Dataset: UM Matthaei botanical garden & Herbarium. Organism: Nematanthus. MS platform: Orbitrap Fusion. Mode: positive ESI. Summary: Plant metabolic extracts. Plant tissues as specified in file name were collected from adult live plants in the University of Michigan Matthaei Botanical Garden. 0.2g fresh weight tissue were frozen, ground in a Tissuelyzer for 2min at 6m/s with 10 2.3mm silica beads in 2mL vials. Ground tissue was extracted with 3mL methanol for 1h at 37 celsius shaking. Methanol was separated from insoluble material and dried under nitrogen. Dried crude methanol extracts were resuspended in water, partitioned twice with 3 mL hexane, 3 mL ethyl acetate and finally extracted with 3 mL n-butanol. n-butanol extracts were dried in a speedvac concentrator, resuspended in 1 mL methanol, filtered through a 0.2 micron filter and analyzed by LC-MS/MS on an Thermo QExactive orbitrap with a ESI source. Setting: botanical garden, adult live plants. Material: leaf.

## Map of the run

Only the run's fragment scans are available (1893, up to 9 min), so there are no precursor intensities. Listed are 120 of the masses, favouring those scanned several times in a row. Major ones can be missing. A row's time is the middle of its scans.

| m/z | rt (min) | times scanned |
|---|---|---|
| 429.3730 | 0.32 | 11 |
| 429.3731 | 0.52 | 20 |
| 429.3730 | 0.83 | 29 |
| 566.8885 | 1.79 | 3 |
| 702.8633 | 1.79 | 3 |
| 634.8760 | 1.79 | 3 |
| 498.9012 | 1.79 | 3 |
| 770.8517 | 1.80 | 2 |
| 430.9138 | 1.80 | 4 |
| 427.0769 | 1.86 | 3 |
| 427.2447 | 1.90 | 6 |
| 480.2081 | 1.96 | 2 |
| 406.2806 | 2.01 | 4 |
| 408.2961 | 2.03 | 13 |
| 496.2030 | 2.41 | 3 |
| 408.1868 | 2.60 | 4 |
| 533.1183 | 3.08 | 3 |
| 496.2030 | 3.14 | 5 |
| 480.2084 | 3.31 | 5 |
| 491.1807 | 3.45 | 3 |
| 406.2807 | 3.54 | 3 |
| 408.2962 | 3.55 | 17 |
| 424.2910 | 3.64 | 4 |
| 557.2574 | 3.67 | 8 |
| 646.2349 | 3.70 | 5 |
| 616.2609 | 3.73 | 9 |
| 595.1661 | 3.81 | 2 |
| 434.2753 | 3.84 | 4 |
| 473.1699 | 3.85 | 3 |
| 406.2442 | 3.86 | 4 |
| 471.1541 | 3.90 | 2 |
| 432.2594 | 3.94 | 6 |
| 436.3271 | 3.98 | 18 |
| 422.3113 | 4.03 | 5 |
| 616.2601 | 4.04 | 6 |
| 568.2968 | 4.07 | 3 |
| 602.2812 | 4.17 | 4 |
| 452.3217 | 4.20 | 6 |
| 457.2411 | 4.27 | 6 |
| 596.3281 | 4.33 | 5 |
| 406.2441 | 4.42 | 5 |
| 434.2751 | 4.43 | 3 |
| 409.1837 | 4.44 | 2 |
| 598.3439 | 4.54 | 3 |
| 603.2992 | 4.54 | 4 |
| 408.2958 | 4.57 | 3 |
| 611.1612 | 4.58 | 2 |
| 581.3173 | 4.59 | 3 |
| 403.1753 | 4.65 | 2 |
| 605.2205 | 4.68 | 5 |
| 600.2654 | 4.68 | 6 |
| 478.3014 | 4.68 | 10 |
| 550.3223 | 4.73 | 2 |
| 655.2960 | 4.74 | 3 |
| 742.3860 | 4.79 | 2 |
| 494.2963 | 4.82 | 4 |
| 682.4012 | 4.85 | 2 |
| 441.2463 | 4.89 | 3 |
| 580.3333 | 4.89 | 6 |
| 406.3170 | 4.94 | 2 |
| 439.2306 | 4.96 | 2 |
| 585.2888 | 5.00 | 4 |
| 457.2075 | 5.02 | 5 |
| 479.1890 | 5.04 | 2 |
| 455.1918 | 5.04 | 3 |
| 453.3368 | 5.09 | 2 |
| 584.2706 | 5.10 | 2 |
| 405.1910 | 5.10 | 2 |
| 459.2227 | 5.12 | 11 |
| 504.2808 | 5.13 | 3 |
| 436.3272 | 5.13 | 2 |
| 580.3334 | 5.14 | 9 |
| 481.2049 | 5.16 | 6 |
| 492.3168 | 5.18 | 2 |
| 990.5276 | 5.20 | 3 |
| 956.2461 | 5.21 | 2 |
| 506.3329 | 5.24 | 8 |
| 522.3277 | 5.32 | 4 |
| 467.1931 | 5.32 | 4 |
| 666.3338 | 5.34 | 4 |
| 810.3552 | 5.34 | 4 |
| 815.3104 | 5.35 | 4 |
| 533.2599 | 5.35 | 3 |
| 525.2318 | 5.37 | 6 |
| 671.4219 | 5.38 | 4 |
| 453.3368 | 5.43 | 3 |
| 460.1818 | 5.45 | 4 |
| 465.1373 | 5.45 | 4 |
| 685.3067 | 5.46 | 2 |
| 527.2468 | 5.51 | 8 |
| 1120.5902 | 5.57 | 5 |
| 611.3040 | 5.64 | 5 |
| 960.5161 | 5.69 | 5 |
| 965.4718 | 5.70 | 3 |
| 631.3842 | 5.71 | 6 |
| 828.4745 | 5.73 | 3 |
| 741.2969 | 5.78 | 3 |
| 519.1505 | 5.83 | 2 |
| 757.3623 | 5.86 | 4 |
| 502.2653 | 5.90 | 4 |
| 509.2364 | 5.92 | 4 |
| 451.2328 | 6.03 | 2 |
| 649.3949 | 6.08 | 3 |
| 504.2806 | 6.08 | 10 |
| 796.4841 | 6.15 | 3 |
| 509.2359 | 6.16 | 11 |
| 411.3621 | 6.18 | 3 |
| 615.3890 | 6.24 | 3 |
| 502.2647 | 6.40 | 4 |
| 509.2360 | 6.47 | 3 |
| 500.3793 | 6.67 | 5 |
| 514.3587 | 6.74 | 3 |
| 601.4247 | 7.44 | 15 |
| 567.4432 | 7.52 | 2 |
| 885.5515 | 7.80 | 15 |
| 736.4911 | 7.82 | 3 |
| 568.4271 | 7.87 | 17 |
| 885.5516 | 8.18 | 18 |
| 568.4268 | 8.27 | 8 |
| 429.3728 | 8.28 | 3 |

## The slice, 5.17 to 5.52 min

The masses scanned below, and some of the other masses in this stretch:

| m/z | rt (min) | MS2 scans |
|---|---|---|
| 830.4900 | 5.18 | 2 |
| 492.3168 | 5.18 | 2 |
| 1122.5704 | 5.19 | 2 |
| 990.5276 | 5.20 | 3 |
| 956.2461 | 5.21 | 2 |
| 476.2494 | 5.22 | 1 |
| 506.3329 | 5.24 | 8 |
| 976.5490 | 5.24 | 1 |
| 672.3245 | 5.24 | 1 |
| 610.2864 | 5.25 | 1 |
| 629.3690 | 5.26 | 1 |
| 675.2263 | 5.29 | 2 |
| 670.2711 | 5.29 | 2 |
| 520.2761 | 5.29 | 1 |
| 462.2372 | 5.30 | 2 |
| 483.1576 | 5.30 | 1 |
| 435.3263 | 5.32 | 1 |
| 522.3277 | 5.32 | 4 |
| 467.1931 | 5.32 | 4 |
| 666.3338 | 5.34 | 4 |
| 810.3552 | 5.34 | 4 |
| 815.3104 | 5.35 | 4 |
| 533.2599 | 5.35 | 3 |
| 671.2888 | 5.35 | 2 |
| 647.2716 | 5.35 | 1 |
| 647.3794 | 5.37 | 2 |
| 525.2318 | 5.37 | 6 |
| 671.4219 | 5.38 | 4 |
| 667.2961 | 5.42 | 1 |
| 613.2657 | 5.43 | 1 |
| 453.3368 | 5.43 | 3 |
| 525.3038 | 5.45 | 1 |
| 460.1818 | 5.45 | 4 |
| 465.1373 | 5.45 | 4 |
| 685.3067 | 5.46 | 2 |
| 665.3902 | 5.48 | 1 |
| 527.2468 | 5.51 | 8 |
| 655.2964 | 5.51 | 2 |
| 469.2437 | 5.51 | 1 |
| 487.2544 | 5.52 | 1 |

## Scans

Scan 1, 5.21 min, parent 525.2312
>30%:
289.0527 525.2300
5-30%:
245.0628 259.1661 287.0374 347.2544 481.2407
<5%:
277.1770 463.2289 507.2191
Ion C24H38NaO11+, likely [M+Na]+ of C24H38O11; structure open.
Peak assignments: 245.0628 C8H14NaO7+; 259.1661 C15H24NaO2+; 287.0374 C9H12NaO9+; 289.0527 C9H14NaO9+; 347.2544 C20H36NaO3+; 481.2407 C23H38NaO9+ (CO2 lost); 507.2191 C24H36NaO10+ (H2O lost); 525.2300 C24H38NaO11+ (precursor)

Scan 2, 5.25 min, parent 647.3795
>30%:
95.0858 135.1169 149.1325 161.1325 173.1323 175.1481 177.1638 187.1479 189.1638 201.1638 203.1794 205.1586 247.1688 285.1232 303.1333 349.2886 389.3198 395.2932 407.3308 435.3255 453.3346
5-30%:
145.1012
Ion formula C36H55O10+; adduct and structure open.
Peak assignments: 95.0858 C7H11+; 135.1169 C10H15+; 145.1012 C11H13+; 149.1325 C11H17+; 161.1325 C12H17+; 173.1323 C13H17+; 175.1481 C13H19+; 177.1638 C13H21+; 187.1479 C14H19+; 189.1638 C14H21+; 201.1638 C15H21+; 203.1794 C15H23+; 205.1586 C14H21O+; 247.1688 C16H23O2+; 349.2886 C26H37+; 389.3198 C29H41+; 395.2932 C27H39O2+; 407.3308 C29H43O+; 435.3255 C30H43O2+; 453.3346 C30H45O3+

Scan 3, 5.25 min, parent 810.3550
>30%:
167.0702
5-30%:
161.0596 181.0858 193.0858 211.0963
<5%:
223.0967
Ion C39H56NO17+, likely [M+NH4]+ of C39H52O17; structure open.
Peak assignments: 161.0596 C10H9O2+; 167.0702 C9H11O3+; 181.0858 C10H13O3+; 193.0858 C11H13O3+; 211.0963 C11H15O4+

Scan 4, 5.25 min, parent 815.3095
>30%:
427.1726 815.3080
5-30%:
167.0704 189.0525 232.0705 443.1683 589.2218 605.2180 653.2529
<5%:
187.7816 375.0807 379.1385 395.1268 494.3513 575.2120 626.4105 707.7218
Appears at about the same time as scan 3, and together they fit one molecule, C39H52O17, as [M+NH4]+ there and [M+Na]+ here. So this ion is probably C39H52NaO17+.
Chance of each structure for C39H52O17 [M+Na]+: COc1cc(CCC(=O)OCC2OC(OCC(Cc3cc(OC)c(O)c(OC)c3)C(CO)Cc3cc(OC)c(O)c(OC)c3)C(O)C(O)C2O)cc(OC)c1O (in silico), p=0.09; CC(=O)OC12COC1CC(O)C1(C)C(=O)C(OC(=O)CC(C)O)C3=C(C)C(O)CC(OC4OC(CO)C(O)C(O)C4O)(C(OC(=O)c4ccccc4)C21)C3(C)C (in silico), p=0.03; none of these, p=0.88
Peak assignments: 167.0704 C9H11O3+; 189.0525 C9H10NaO3+; 232.0705 C11H13NaO4+•; 427.1726 C22H28NaO7+; 605.2180 C28H38NaO13+; 815.3080 C39H52NaO17+ (precursor)

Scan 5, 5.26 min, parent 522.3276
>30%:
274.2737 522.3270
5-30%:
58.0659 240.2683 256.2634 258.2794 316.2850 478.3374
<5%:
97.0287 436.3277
Tentative composition C25H48NO10+.
Peak assignments: 58.0659 C3H8N+; 240.2683 C16H34N+; 256.2634 C16H34NO+; 258.2794 C16H36NO+; 274.2737 C16H36NO2+; 316.2850 C18H38NO3+; 478.3374 C24H48NO8+ (CO2 lost); 522.3270 C25H48NO10+ (precursor)

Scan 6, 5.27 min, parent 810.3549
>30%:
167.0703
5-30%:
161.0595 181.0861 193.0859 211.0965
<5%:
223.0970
Ion C39H56NO17+, likely [M+NH4]+ of C39H52O17; structure open.
Peak assignments: 161.0595 C10H9O2+; 167.0703 C9H11O3+; 181.0861 C10H13O3+; 193.0859 C11H13O3+; 211.0965 C11H15O4+

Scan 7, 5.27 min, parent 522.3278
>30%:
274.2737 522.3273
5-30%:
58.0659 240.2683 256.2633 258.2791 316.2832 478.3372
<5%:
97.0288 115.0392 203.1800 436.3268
Tentative composition C25H48NO10+.
Peak assignments: 58.0659 C3H8N+; 240.2683 C16H34N+; 256.2633 C16H34NO+; 258.2791 C16H36NO+; 274.2737 C16H36NO2+; 478.3372 C24H48NO8+ (CO2 lost); 522.3273 C25H48NO10+ (precursor)

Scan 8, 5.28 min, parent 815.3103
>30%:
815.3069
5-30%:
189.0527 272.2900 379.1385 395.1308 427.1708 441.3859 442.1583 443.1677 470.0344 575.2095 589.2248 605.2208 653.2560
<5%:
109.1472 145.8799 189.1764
Elutes with scan 3, and the two masses fit one molecule, C39H52O17, as [M+NH4]+ there and [M+Na]+ here. That would make the ion C39H52NaO17+.
Peak assignments: 189.0527 C9H10NaO3+; 379.1385 C19H23O8+; 395.1308 C17H24NaO9+; 427.1708 C31H23O2+; 442.1583 C22H27NaO8+•; 443.1677 C22H28NaO8+; 470.0344 C18H14O15+•; 575.2095 C27H36NaO12+; 589.2248 C28H38NaO12+; 653.2560 C33H42NaO12+; 815.3069 C39H52NaO17+ (precursor)

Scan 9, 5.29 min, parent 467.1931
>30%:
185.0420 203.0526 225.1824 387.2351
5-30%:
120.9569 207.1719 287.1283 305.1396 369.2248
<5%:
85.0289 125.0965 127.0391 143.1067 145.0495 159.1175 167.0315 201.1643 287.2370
Tentative composition C23H31O10+. A better scan would help confirm this. Much of the strong signal is not assigned to this ion.

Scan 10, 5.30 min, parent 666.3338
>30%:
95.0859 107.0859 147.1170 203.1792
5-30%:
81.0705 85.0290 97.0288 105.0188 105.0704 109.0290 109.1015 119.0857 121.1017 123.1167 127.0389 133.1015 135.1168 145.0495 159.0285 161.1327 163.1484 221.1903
Ion C30H52NO15+, likely [M+NH4]+ of C30H48O15; structure open.
Peak assignments: 81.0705 C6H9+; 85.0290 C4H5O2+; 95.0859 C7H11+; 97.0288 C5H5O2+; 105.0188 C3H5O4+; 105.0704 C8H9+; 107.0859 C8H11+; 109.0290 C6H5O2+; 109.1015 C8H13+; 119.0857 C9H11+; 121.1017 C9H13+; 123.1167 C9H15+; 127.0389 C6H7O3+; 133.1015 C10H13+; 135.1168 C10H15+; 145.0495 C6H9O4+; 147.1170 C11H15+; 159.0285 C6H7O5+; 161.1327 C12H17+; 163.1484 C12H19+; 203.1792 C15H23+; 221.1903 C15H25O+

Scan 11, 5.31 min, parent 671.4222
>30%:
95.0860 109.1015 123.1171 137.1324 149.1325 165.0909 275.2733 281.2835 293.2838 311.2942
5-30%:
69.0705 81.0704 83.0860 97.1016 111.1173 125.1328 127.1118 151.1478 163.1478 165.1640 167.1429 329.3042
Ion C32H63O14+, likely [M+H]+ of C32H62O14; structure open.
Peak assignments: 69.0705 C5H9+; 81.0704 C6H9+; 83.0860 C6H11+; 95.0860 C7H11+; 97.1016 C7H13+; 109.1015 C8H13+; 111.1173 C8H15+; 123.1171 C9H15+; 125.1328 C9H17+; 127.1118 C8H15O+; 137.1324 C10H17+; 149.1325 C11H17+; 151.1478 C11H19+; 163.1478 C12H19+; 165.0909 C10H13O2+; 165.1640 C12H21+; 167.1429 C11H19O+; 275.2733 C20H35+; 281.2835 C19H37O+; 293.2838 C20H37O+; 311.2942 C20H39O2+; 329.3042 C20H41O3+

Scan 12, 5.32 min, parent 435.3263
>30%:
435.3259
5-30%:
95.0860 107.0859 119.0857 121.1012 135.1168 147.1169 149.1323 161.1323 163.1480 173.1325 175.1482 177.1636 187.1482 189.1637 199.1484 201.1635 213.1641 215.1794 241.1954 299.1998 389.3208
Ion formula C30H43O2+; adduct and structure open.
Peak assignments: 95.0860 C7H11+; 107.0859 C8H11+; 119.0857 C9H11+; 121.1012 C9H13+; 135.1168 C10H15+; 147.1169 C11H15+; 149.1323 C11H17+; 161.1323 C12H17+; 163.1480 C12H19+; 173.1325 C13H17+; 175.1482 C13H19+; 177.1636 C13H21+; 187.1482 C14H19+; 189.1637 C14H21+; 199.1484 C15H19+; 201.1635 C15H21+; 213.1641 C16H21+; 215.1794 C16H23+; 241.1954 C18H25+; 299.1998 C20H27O2+; 389.3208 C29H41+ (CH2O2 lost); 435.3259 C30H43O2+ (precursor)

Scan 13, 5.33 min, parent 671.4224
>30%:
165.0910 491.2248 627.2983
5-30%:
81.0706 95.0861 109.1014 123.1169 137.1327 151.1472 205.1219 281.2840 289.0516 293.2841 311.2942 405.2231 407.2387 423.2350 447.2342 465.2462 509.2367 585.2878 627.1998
Ion formula C32H63O14+; adduct and structure open. A better scan would help confirm this.

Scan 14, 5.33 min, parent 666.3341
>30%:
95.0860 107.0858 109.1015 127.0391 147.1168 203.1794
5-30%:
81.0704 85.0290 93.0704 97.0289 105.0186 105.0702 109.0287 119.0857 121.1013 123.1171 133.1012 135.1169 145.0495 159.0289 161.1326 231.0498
Ion C30H52NO15+, likely [M+NH4]+ of C30H48O15; structure open.
Peak assignments: 81.0704 C6H9+; 85.0290 C4H5O2+; 93.0704 C7H9+; 95.0860 C7H11+; 97.0289 C5H5O2+; 105.0186 C3H5O4+; 105.0702 C8H9+; 107.0858 C8H11+; 109.0287 C6H5O2+; 109.1015 C8H13+; 119.0857 C9H11+; 121.1013 C9H13+; 123.1171 C9H15+; 127.0391 C6H7O3+; 133.1012 C10H13+; 135.1169 C10H15+; 145.0495 C6H9O4+; 147.1168 C11H15+; 159.0289 C6H7O5+; 161.1326 C12H17+; 203.1794 C15H23+; 231.0498 C9H11O7+

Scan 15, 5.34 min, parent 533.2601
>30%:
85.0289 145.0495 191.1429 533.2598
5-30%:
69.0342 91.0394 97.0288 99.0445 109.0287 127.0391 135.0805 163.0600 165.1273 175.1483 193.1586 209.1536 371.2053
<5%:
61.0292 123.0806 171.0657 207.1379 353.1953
Ion formula C25H41O12+; adduct and structure open.
Peak assignments: 69.0342 C4H5O+; 85.0289 C4H5O2+; 91.0394 C3H7O3+; 97.0288 C5H5O2+; 99.0445 C5H7O2+; 109.0287 C6H5O2+; 123.0806 C8H11O+; 127.0391 C6H7O3+; 135.0805 C9H11O+; 145.0495 C6H9O4+; 163.0600 C6H11O5+; 165.1273 C11H17O+; 175.1483 C13H19+; 191.1429 C13H19O+; 193.1586 C13H21O+; 209.1536 C13H21O2+; 371.2053 C19H31O7+; 533.2598 C25H41O12+ (precursor)

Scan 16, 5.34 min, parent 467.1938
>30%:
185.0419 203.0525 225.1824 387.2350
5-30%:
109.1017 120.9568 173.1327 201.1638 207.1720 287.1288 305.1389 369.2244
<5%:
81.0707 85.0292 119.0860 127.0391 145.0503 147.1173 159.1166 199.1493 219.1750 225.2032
Tentative formulas, best first: C18H38NaO8P2+ 0.11. Small ions: 173.1327 C13H17+, 109.1017 C8H13+.

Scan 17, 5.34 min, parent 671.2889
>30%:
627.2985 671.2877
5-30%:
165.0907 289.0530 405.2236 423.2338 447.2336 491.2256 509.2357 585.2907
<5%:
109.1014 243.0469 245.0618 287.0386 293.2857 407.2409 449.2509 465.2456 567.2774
Appears at about the same time as scan 10, and together they fit one molecule, C30H48O15, as [M+NH4]+ there and [M+Na]+ here. The ion is then C30H48NaO15+.
Peak assignments: 165.0907 C10H13O2+; 289.0530 C9H14NaO9+; 405.2236 C21H34NaO6+; 407.2409 C21H36NaO6+; 423.2338 C21H36NaO7+; 447.2336 C23H36NaO7+; 465.2456 C23H38NaO8+; 491.2256 C24H36NaO9+; 509.2357 C24H38NaO10+; 567.2774 C27H44NaO11+; 585.2907 C29H45O12+ (CH3NaO3 lost); 627.2985 C29H48NaO13+ (CO2 lost); 671.2877 C30H48NaO15+ (precursor)

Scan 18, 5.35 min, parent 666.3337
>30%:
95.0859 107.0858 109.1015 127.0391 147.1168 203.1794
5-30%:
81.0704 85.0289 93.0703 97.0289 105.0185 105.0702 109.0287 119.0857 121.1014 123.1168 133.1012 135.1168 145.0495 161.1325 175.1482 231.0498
Ion C30H52NO15+, likely [M+NH4]+ of C30H48O15; structure open.
Peak assignments: 81.0704 C6H9+; 85.0289 C4H5O2+; 93.0703 C7H9+; 95.0859 C7H11+; 97.0289 C5H5O2+; 105.0185 C3H5O4+; 105.0702 C8H9+; 107.0858 C8H11+; 109.0287 C6H5O2+; 109.1015 C8H13+; 119.0857 C9H11+; 121.1014 C9H13+; 123.1168 C9H15+; 127.0391 C6H7O3+; 133.1012 C10H13+; 135.1168 C10H15+; 145.0495 C6H9O4+; 147.1168 C11H15+; 161.1325 C12H17+; 175.1482 C13H19+; 203.1794 C15H23+; 231.0498 C9H11O7+

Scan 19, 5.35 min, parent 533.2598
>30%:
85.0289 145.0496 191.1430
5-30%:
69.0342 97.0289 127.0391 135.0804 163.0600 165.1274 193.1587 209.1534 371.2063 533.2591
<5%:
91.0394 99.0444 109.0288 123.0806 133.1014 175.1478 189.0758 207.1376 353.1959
Ion formula C25H41O12+; adduct and structure open.
Peak assignments: 69.0342 C4H5O+; 85.0289 C4H5O2+; 91.0394 C3H7O3+; 97.0289 C5H5O2+; 99.0444 C5H7O2+; 109.0288 C6H5O2+; 127.0391 C6H7O3+; 135.0804 C9H11O+; 145.0496 C6H9O4+; 163.0600 C6H11O5+; 165.1274 C11H17O+; 175.1478 C13H19+; 191.1430 C13H19O+; 193.1587 C13H21O+; 209.1534 C13H21O2+; 371.2063 C19H31O7+; 533.2591 C25H41O12+ (precursor)

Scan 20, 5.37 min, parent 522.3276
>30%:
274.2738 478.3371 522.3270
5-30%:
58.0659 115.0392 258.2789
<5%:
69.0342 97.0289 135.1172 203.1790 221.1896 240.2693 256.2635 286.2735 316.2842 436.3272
Tentative composition C25H48NO10+.
Peak assignments: 58.0659 C3H8N+; 97.0289 C5H5O2+; 115.0392 C5H7O3+; 256.2635 C16H34NO+; 258.2789 C16H36NO+; 274.2738 C16H36NO2+; 286.2735 C17H36NO2+; 478.3371 C24H48NO8+ (CO2 lost); 522.3270 C25H48NO10+ (precursor)

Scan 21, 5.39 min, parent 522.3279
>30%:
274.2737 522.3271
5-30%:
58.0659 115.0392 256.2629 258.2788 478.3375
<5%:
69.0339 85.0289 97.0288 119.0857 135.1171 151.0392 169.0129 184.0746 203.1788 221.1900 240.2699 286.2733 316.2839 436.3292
Tentative composition C25H48NO10+.
Peak assignments: 58.0659 C3H8N+; 115.0392 C5H7O3+; 151.0392 C8H7O3+; 169.0129 C7H5O5+; 256.2629 C16H34NO+; 258.2788 C16H36NO+; 274.2737 C16H36NO2+; 286.2733 C17H36NO2+; 316.2839 C18H38NO3+; 478.3375 C24H48NO8+ (CO2 lost); 522.3271 C25H48NO10+ (precursor)

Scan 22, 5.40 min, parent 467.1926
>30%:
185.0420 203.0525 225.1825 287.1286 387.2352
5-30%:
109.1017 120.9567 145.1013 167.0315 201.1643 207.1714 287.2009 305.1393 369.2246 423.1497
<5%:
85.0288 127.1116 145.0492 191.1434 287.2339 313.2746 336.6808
Losses from the precursor: SO3 to 387.2352, C6H10O5 to 305.1393, C6H12O6 to 287.1286. Small ions: 145.1013 C11H13+, 109.1017 C8H13+.

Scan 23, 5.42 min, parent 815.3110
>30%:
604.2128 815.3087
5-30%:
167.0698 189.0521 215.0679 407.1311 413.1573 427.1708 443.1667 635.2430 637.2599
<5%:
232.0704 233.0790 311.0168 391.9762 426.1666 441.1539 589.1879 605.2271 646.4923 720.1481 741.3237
Appears at about the same time as scan 3, and the two masses fit one molecule, C39H52O17, as [M+NH4]+ there and [M+Na]+ here. So this ion is probably C39H52NaO17+.
Peak assignments: 167.0698 C9H11O3+; 189.0521 C9H10NaO3+; 215.0679 C11H12NaO3+; 232.0704 C11H13NaO4+•; 233.0790 C11H14NaO4+; 311.0168 C14H8NaO7+; 407.1311 C18H24NaO9+; 413.1573 C21H26NaO7+; 427.1708 C31H23O2+; 441.1539 C24H25O8+; 443.1667 C22H28NaO8+; 589.1879 C27H34NaO13+; 637.2599 C33H42NaO11+; 815.3087 C39H52NaO17+ (precursor)

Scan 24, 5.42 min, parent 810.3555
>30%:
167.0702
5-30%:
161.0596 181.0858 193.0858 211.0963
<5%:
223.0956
Ion C39H56NO17+, likely [M+NH4]+ of C39H52O17; structure open.
Peak assignments: 161.0596 C10H9O2+; 167.0702 C9H11O3+; 181.0858 C10H13O3+; 193.0858 C11H13O3+; 211.0963 C11H15O4+

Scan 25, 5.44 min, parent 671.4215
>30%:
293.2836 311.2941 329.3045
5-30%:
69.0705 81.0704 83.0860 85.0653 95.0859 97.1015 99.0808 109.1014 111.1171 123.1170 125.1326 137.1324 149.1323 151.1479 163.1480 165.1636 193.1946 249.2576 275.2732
Ion formula C32H63O14+; adduct and structure open.
Peak assignments: 69.0705 C5H9+; 81.0704 C6H9+; 83.0860 C6H11+; 85.0653 C5H9O+; 95.0859 C7H11+; 97.1015 C7H13+; 99.0808 C6H11O+; 109.1014 C8H13+; 111.1171 C8H15+; 123.1170 C9H15+; 125.1326 C9H17+; 137.1324 C10H17+; 149.1323 C11H17+; 151.1479 C11H19+; 163.1480 C12H19+; 165.1636 C12H21+; 193.1946 C14H25+; 249.2576 C18H33+; 275.2732 C20H35+; 293.2836 C20H37O+; 311.2941 C20H39O2+; 329.3045 C20H41O3+

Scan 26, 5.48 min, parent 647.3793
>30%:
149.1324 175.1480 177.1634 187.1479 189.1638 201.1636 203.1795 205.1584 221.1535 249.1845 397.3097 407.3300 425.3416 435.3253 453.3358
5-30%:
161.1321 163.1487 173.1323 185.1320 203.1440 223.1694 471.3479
Ion formula C36H55O10+; adduct and structure open.
Peak assignments: 149.1324 C11H17+; 161.1321 C12H17+; 163.1487 C12H19+; 173.1323 C13H17+; 175.1480 C13H19+; 177.1634 C13H21+; 185.1320 C14H17+; 187.1479 C14H19+; 189.1638 C14H21+; 201.1636 C15H21+; 203.1440 C14H19O+; 203.1795 C15H23+; 205.1584 C14H21O+; 221.1535 C14H21O2+; 223.1694 C14H23O2+; 249.1845 C16H25O2+; 397.3097 C27H41O2+; 407.3300 C29H43O+; 425.3416 C29H45O2+; 435.3253 C30H43O2+; 453.3358 C30H45O3+; 471.3479 C30H47O4+

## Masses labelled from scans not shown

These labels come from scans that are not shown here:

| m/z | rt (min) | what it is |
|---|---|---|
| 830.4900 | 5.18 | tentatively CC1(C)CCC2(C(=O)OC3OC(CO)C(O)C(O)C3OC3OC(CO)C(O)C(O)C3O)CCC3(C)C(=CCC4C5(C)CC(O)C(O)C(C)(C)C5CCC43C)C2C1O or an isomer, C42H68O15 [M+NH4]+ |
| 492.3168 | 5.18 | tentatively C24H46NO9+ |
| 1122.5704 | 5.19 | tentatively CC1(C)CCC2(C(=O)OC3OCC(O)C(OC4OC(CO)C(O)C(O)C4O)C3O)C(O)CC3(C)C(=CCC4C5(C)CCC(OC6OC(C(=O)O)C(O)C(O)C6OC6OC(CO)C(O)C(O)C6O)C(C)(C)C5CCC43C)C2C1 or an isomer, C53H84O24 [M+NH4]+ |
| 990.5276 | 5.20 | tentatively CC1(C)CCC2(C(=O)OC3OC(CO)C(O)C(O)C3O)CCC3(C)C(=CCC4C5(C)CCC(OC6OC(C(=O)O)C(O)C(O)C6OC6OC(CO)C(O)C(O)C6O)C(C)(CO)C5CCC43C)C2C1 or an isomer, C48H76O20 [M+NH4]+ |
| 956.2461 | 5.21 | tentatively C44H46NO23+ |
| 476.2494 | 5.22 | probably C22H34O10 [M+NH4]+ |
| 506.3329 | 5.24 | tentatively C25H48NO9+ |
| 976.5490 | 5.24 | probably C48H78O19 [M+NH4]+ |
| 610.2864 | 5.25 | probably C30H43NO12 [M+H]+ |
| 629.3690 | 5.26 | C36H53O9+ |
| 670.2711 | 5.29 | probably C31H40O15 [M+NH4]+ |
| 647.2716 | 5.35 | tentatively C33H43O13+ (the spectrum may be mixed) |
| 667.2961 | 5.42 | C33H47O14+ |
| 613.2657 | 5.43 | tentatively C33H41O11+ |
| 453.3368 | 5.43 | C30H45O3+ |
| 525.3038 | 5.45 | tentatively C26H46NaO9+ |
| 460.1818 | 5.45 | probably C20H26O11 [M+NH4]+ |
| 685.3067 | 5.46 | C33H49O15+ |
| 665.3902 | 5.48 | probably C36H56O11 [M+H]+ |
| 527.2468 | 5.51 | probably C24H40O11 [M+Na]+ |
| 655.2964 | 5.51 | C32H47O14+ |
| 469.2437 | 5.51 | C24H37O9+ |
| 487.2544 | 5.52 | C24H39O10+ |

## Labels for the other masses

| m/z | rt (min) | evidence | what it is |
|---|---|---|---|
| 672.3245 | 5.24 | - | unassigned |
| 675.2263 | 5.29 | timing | probably [M+Na]+ of the molecule that gives 670.2711 (C31H40O15) |
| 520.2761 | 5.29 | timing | probably [M+NH4]+ of the molecule that gives 525.2318 (C24H38O11) |
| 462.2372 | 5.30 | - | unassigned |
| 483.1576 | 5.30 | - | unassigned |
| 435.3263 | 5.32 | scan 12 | C30H43O2+ |
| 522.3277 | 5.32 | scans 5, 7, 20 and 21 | tentatively C25H48NO10+ |
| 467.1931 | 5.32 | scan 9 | tentatively C23H31O10+ (the spectrum may be mixed) |
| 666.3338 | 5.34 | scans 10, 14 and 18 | probably C30H48O15 [M+NH4]+ |
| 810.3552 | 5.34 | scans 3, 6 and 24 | probably C39H52O17 [M+NH4]+ |
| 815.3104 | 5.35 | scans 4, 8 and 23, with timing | probably [M+Na]+ of the molecule that gives 810.3552 (C39H52O17) |
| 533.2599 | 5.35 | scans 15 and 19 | C25H41O12+ |
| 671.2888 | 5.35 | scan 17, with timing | probably [M+Na]+ of the molecule that gives 666.3338 (C30H48O15) |
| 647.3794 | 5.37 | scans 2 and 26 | C36H55O10+ |
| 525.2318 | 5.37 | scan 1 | probably C24H38O11 [M+Na]+ |
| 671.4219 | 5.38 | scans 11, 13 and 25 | probably C32H62O14 [M+H]+ |
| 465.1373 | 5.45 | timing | probably [M+Na]+ of the molecule that gives 460.1818 (C20H26O11) |

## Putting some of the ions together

- At 5.29 min, 2 masses probably come from one molecule, C31H40O15: 670.2711 [M+NH4]+ and 675.2263 [M+Na]+.
- At 5.34 min, 2 masses probably come from one molecule, C30H48O15: 666.3338 [M+NH4]+ and 671.2888 [M+Na]+.
- At 5.34 min, 2 masses probably come from one molecule, C39H52O17: 810.3552 [M+NH4]+ and 815.3104 [M+Na]+.
- At 5.37 min, 2 masses probably come from one molecule, C24H38O11: 525.2318 [M+Na]+ and 520.2761 [M+NH4]+.
- At 5.45 min, 2 masses probably come from one molecule, C20H26O11: 460.1818 [M+NH4]+ and 465.1373 [M+Na]+.